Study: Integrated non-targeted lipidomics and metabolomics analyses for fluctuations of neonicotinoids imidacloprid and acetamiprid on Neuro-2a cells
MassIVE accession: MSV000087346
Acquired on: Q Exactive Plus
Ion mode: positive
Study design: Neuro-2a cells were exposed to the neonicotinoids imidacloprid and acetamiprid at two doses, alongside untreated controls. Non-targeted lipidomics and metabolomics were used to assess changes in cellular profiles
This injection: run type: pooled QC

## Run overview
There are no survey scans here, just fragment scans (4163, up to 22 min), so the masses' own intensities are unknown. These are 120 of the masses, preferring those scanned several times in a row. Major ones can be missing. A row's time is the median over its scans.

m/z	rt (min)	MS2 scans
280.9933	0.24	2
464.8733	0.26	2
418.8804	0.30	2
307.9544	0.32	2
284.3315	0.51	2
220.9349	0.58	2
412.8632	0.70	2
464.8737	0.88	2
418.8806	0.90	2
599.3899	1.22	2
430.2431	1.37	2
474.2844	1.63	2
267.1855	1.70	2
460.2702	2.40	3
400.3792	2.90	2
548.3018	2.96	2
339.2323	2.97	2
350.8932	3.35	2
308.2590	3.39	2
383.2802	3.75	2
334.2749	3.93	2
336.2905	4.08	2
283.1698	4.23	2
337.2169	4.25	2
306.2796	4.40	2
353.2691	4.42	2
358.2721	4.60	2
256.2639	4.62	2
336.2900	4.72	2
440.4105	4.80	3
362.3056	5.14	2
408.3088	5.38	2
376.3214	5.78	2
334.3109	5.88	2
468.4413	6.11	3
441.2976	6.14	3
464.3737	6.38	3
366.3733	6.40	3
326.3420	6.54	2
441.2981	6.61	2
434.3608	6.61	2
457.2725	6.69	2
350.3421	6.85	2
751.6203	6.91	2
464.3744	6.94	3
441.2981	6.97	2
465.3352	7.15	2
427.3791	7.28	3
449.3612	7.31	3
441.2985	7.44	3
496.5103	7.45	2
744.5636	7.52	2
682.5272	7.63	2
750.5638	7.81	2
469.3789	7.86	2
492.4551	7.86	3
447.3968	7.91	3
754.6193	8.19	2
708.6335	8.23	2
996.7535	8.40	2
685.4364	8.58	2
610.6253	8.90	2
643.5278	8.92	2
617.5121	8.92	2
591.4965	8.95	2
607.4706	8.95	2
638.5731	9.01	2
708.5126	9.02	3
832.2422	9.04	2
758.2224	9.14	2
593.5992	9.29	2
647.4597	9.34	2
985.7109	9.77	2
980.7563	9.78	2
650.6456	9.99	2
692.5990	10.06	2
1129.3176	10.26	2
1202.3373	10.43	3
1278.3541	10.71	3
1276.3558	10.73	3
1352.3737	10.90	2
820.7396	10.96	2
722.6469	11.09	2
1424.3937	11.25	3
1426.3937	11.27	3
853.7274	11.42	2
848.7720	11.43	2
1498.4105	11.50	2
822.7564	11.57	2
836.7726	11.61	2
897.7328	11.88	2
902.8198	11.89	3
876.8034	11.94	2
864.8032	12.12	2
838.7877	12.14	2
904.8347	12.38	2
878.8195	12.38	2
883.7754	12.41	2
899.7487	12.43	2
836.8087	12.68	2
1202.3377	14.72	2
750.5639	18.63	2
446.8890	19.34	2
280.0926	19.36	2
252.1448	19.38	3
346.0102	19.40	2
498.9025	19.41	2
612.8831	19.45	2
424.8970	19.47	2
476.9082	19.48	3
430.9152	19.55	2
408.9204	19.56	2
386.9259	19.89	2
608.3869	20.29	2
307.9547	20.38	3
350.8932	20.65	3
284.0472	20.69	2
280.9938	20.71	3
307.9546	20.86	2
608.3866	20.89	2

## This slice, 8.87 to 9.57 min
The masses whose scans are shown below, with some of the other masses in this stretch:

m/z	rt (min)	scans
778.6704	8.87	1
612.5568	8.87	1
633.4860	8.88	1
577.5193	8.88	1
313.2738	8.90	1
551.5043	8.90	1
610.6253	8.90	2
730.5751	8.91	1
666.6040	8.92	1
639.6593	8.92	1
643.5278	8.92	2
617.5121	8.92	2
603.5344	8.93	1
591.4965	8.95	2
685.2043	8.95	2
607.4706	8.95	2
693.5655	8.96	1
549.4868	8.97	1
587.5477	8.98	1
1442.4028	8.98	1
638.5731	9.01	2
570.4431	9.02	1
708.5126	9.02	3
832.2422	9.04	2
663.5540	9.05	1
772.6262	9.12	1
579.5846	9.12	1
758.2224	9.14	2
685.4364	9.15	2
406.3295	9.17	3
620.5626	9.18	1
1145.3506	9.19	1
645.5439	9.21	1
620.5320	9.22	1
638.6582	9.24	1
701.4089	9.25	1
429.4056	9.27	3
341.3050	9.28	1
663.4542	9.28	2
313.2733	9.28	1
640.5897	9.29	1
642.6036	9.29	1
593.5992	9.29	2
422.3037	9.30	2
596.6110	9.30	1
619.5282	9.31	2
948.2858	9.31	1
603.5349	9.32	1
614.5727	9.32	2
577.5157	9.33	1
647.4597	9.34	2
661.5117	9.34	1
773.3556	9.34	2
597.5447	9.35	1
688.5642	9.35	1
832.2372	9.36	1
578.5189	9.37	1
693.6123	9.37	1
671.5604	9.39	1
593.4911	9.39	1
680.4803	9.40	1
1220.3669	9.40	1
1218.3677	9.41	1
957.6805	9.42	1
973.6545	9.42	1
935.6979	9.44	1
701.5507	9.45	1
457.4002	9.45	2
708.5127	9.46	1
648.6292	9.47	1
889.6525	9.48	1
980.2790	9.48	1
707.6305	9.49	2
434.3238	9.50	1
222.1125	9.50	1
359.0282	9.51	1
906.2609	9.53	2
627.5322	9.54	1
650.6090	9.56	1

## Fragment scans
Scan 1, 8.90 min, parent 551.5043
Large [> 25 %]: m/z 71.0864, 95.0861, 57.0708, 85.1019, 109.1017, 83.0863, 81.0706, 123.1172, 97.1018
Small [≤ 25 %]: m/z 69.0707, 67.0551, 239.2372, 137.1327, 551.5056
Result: Fragments: 109.1017 C8H13+, 95.0861 C7H11+, 85.1019 C6H13+, 83.0863 C6H11+, 71.0864 C5H11+, 57.0708 C4H9+. The ion is C35H67O4+. Estimated probability 1.00.

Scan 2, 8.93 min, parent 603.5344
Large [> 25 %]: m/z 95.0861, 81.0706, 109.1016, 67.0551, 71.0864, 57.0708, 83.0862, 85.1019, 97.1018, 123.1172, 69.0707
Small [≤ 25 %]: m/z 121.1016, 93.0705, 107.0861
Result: The ion is C37H72NaO4+. This ion alone may not settle the call. Estimated probability 0.94.

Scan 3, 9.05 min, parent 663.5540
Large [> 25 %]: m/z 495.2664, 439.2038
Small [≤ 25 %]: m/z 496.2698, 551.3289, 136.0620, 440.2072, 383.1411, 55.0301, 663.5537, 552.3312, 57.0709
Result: The ion is C39H76NaO6+. This ion alone may not settle the call. Some main peaks are unassigned, so the spectrum may be mixed.

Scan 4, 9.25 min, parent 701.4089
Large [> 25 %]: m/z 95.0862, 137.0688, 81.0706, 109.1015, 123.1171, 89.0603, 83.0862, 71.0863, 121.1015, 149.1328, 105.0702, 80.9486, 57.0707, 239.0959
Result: [M+K]+ of C42H63O4P; best candidate, uncertain: Tris(2,4-di-tert-butylphenyl)phosphate, CC(C)(C)c1ccc(OP(=O)(Oc2ccc(C(C)(C)C)cc2C(C)(C)C)Oc2ccc(C(C)(C)C)cc2C(C)(C)C)c(C(C)(C)C)c1. This ion alone may not settle the call. Estimated probability 0.56.

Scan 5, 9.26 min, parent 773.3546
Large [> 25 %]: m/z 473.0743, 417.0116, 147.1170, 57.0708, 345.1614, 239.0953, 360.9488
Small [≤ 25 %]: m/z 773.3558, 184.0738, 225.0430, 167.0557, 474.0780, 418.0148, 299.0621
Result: By mass alone: 147.1170 C11H15+, 57.0708 C4H9+. No confident formula. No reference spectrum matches.

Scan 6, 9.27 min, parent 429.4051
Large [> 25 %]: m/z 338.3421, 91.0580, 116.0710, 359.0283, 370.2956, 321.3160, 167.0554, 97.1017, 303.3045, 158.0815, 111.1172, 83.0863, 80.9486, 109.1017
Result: Precursor loses C3H9NO2 to 338.3421. By mass alone: 116.0710 C5H10NO2+, 111.1172 C8H15+, 109.1017 C8H13+, 97.1017 C7H13+, 83.0863 C6H11+. No confident formula. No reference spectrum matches.

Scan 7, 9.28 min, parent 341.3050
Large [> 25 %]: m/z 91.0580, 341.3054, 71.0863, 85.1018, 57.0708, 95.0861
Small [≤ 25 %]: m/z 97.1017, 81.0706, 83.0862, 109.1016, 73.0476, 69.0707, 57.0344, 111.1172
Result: Fragments: 85.1018 C6H13+, 71.0863 C5H11+, 57.0708 C4H9+. The ion is C21H41O3+. May be an in-source fragment. Estimated probability 1.00.

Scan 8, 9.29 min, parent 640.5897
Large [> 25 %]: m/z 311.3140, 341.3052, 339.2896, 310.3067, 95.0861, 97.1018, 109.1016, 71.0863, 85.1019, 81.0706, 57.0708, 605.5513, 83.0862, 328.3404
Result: Assigned product ions: 341.3052 C21H41O3+, 339.2896 C21H39O3+. The ion is C39H78NO5+. Estimated probability 0.94. Likely class: Glycerolipids.

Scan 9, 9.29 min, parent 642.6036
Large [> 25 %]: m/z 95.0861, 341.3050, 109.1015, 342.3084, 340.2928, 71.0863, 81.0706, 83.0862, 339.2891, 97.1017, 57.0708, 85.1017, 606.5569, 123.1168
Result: Peaks explained: 109.1015 C8H13+, 95.0861 C7H11+, 71.0863 C5H11+. Ion formula probably C39H80NO5+.

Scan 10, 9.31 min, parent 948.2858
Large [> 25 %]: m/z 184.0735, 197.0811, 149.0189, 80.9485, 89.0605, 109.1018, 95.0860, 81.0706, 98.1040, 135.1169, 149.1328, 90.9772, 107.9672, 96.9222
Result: By mass alone: 135.1169 C10H15+, 109.1018 C8H13+, 95.0860 C7H11+, 89.0605 C4H9O2+, 81.0706 C6H9+. Possible markers: 89.0605 (polyethylene glycol unit). No confident formula. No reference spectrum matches.

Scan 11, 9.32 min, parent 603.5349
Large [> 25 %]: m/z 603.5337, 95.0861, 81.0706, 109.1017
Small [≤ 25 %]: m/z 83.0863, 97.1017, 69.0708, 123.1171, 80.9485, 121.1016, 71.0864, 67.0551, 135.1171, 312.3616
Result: By mass alone: 109.1017 C8H13+, 97.1017 C7H13+, 95.0861 C7H11+, 83.0863 C6H11+, 81.0706 C6H9+. No confident formula. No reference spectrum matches.

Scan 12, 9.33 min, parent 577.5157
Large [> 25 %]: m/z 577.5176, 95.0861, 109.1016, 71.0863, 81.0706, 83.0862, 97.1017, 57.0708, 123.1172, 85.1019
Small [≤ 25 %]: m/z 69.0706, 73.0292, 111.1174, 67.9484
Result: Assigned ions: 109.1016 C8H13+, 97.1017 C7H13+, 95.0861 C7H11+, 83.0862 C6H11+, 81.0706 C6H9+, 71.0863 C5H11+. Ion formula probably C35H70NaO4+.

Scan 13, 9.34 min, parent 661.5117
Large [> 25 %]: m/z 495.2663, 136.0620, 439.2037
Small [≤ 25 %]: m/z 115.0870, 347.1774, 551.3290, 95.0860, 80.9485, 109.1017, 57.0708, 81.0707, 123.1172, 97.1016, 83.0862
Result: By mass alone: 115.0870 C5H11N2O+, 109.1017 C8H13+, 95.0860 C7H11+, 81.0707 C6H9+, 57.0708 C4H9+. No confident formula. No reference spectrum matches.

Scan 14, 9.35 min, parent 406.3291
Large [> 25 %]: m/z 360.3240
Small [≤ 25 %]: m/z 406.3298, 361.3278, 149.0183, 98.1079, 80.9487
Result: Precursor loses CH2O2 to 360.3240. Likely formula C23H45NO3 ([M+Na]+, ion C23H45NNaO3+). This ion alone may not settle the call. Estimated probability 0.85.

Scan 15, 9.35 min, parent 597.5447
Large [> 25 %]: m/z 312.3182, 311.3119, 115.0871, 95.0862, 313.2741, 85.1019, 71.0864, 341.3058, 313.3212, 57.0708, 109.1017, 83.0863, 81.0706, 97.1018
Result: By mass alone: 115.0871 C5H11N2O+, 95.0862 C7H11+, 85.1019 C6H13+, 71.0864 C5H11+, 57.0708 C4H9+. No confident formula. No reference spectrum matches.

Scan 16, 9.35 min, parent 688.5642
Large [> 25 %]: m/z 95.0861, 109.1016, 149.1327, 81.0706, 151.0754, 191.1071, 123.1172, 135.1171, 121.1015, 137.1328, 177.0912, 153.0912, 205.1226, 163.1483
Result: By mass alone: 149.1327 C11H17+, 135.1171 C10H15+, 109.1016 C8H13+, 95.0861 C7H11+, 81.0706 C6H9+. Ranked ion formulas (unconfirmed): C39H79NO6P+, score 0.82. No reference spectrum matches.

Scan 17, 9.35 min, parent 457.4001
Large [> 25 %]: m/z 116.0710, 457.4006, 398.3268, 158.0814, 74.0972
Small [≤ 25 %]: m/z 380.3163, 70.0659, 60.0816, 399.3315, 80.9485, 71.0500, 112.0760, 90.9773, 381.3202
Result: Precursor loses C3H9N to 398.3268. Ranked ion formulas (unconfirmed): C26H53N2O4+, score 0.57. If right, neutral C26H52N2O4, [M+H]+. Assuming C26H53N2O4+: assigned product ions: 398.3268 C23H44NO4+, 158.0814 C7H12NO3+, 116.0710 C5H10NO2+, 74.0972 C4H12N+. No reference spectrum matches.

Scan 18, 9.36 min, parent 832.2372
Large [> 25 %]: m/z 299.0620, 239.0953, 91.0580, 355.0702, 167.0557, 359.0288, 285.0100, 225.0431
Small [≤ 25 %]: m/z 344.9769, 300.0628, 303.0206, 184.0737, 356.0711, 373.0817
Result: Reads as siloxane background ion. Estimated probability 0.95.

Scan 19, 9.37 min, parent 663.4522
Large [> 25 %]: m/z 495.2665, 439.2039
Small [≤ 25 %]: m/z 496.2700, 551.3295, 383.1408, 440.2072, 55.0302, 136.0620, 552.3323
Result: [M+H]+ of C42H63O4P, probably Tris(2,4-di-tert-butylphenyl)phosphate, CC(C)(C)c1ccc(OP(=O)(Oc2ccc(C(C)(C)C)cc2C(C)(C)C)Oc2ccc(C(C)(C)C)cc2C(C)(C)C)c(C(C)(C)C)c1. Estimated probability 0.81.
Chance of each structure for C42H63O4P [M+H]+: Tris(2,4-di-tert-butylphenyl)phosphate, CC(C)(C)c1ccc(OP(=O)(Oc2ccc(C(C)(C)C)cc2C(C)(C)C)Oc2ccc(C(C)(C)C)cc2C(C)(C)C)c(C(C)(C)C)c1 81%; something else 19%

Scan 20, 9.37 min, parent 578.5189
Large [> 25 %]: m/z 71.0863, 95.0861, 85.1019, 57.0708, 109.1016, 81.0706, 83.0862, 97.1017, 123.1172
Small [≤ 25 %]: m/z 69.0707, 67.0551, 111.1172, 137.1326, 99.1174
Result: Ion formula probably C35H70NaO4+. The selected precursor is its M+1 isotope peak. Estimated probability 0.64.

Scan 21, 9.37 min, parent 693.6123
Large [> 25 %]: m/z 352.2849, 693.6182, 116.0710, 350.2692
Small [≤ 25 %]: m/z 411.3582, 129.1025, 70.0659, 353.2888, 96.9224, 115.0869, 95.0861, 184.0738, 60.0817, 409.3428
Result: By mass alone: 116.0710 C5H10NO2+, 115.0869 C5H11N2O+, 95.0861 C7H11+, 70.0659 C4H8N+, 60.0817 C3H10N+. Possible markers: 70.0659 (proline immonium). Ranked ion formulas (unconfirmed): C42H81N2O5+, score 0.10. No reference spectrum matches.

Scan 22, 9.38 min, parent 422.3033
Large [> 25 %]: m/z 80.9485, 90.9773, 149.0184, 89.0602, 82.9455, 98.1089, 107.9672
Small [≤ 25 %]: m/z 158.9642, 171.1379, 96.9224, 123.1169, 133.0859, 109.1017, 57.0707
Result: By mass alone: 109.1017 C8H13+, 89.0602 C4H9O2+, 57.0707 C4H9+. Possible markers: 89.0602 (polyethylene glycol unit). No confident formula. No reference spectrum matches.

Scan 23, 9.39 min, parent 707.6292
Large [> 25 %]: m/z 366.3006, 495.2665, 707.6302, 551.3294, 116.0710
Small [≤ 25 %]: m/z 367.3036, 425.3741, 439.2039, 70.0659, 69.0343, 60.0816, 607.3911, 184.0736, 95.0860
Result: By mass alone: 116.0710 C5H10NO2+, 95.0860 C7H11+, 70.0659 C4H8N+, 69.0343 C4H5O+, 60.0816 C3H10N+. No confident formula. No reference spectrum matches.

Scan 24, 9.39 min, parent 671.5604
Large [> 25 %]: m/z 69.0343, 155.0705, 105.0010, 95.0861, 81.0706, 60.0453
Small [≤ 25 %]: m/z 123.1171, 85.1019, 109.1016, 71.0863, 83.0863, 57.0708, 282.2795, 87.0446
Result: Ion formula probably C41H76NaO5+.

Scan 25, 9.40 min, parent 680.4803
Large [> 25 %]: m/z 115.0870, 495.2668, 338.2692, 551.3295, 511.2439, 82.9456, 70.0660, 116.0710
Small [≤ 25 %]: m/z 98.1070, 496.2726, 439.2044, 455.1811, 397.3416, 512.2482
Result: Ion formula probably C42H67NO4P+. This ion alone may not settle the call.

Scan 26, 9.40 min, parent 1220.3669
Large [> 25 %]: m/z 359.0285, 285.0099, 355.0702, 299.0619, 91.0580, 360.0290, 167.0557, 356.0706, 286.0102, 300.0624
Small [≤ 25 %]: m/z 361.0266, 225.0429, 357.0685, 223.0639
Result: Reads as siloxane background ion. Estimated probability 0.95.

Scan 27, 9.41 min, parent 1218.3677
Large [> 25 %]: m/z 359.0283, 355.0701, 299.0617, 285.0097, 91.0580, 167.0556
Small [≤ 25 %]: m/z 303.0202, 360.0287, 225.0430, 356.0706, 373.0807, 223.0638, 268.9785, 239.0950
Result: Reads as siloxane background ion. Estimated probability 0.95.

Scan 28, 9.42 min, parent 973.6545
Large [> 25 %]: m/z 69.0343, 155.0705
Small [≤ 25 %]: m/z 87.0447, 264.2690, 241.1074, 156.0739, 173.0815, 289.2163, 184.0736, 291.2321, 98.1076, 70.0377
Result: By mass alone: 87.0447 C4H7O2+, 69.0343 C4H5O+. No confident formula. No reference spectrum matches.

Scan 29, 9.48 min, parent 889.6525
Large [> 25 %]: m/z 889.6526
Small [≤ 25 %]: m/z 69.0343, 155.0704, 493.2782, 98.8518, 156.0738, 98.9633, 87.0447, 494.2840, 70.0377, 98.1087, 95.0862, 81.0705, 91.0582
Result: By mass alone: 95.0862 C7H11+, 87.0447 C4H7O2+, 81.0705 C6H9+, 69.0343 C4H5O+. No confident formula. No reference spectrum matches.

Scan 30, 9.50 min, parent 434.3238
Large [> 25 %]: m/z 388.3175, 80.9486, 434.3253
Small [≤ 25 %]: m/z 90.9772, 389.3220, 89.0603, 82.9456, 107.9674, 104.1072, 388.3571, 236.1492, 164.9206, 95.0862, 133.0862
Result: By mass alone: 104.1072 C5H14NO+, 95.0862 C7H11+, 89.0603 C4H9O2+. Possible markers: 89.0603 (polyethylene glycol unit). No confident formula. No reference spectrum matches.

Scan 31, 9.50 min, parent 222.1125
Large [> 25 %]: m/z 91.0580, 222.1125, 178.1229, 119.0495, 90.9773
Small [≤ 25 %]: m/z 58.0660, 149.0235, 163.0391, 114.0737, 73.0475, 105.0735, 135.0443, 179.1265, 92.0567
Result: Precursor loses CO2 to 178.1229, C3H9N to 163.0391. Ion formula probably C12H16NO3+. The call may need more than this one scan.

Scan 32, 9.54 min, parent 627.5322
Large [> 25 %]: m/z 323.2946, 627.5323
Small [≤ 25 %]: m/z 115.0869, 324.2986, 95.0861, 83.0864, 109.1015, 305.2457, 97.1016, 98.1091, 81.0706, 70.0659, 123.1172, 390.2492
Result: Assigned product ions: 305.2457 C18H34NaO2+, 109.1015 C8H13+, 95.0861 C7H11+, 83.0864 C6H11+. Likely formula C39H72O4 ([M+Na]+, ion C39H72NaO4+). Estimated probability 0.88.

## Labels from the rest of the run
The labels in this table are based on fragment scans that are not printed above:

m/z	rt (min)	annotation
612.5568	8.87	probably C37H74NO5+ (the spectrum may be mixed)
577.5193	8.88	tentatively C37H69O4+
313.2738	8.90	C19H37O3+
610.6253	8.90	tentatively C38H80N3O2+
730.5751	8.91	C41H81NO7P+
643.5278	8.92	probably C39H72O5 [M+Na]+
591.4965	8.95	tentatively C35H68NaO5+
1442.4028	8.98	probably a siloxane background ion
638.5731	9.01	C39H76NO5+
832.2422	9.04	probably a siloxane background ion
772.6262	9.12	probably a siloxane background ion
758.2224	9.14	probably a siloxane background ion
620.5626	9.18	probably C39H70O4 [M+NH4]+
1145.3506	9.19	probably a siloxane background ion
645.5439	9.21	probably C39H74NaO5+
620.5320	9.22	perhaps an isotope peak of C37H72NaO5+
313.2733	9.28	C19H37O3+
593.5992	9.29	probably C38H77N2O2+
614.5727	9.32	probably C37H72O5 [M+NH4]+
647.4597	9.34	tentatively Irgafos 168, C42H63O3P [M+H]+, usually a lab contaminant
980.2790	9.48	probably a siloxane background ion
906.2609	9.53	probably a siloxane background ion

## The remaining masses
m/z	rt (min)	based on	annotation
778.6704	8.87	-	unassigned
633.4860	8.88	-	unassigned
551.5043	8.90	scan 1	C35H67O4+
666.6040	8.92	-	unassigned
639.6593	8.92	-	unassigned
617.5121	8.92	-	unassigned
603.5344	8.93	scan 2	probably C37H72NaO4+
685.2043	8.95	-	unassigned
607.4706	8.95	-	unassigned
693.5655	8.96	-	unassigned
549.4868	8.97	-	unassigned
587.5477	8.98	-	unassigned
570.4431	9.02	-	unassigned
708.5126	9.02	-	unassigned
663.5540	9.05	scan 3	probably C39H76NaO6+ (the spectrum may be mixed)
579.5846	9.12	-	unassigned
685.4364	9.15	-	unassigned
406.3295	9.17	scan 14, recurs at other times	probably C23H45NO3 [M+Na]+ (perhaps background, or a peak's tail)
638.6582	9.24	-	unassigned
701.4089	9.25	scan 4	tentatively Tris(2,4-di-tert-butylphenyl)phosphate, C42H63O4P [M+K]+, usually a lab contaminant
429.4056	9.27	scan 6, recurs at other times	unassigned (perhaps background, or a peak's tail)
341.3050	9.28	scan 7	C21H41O3+
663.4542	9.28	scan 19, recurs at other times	likely Tris(2,4-di-tert-butylphenyl)phosphate, C42H63O4P [M+H]+, usually a lab contaminant (perhaps background, or a peak's tail)
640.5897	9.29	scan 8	C39H78NO5+
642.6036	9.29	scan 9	tentatively C39H80NO5+
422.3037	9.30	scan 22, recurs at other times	unassigned (perhaps background, or a peak's tail)
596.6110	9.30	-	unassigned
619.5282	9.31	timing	probably [M+Na]+ of the molecule that gives 614.5727 (C37H72O5)
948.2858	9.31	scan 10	unassigned
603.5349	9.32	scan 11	unassigned
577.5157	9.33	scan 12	tentatively C35H70NaO4+
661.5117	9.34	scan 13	unassigned
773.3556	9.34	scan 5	unassigned
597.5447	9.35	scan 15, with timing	probably [M+H]+ of the molecule that gives 614.5727 (C37H72O5)
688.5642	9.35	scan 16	unassigned
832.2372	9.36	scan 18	probably a siloxane background ion
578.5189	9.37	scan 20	perhaps an isotope peak of C35H70NaO4+
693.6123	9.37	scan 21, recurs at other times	unassigned (perhaps background, or a peak's tail)
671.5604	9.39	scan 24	tentatively C41H76NaO5+
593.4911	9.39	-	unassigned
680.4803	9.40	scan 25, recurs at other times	tentatively C42H67NO4P+ (perhaps background, or a peak's tail)
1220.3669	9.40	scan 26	probably a siloxane background ion
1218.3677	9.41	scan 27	probably a siloxane background ion
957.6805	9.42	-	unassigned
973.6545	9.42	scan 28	unassigned
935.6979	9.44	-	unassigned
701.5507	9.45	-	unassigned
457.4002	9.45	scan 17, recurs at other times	unassigned (perhaps background, or a peak's tail)
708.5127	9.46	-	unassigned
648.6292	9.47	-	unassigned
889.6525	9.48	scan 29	unassigned
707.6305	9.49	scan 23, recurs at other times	unassigned (perhaps background, or a peak's tail)
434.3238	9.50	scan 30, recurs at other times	unassigned (perhaps background, or a peak's tail)
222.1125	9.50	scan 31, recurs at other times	tentatively C12H16NO3+ (perhaps background, or a peak's tail)
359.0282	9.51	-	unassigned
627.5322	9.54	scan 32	probably C39H72O4 [M+Na]+
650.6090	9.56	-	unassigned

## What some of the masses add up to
- At 9.32 min, 3 masses probably come from one molecule, C37H72O5: 614.5727 [M+NH4]+, 597.5447 [M+H]+ and 619.5282 [M+Na]+.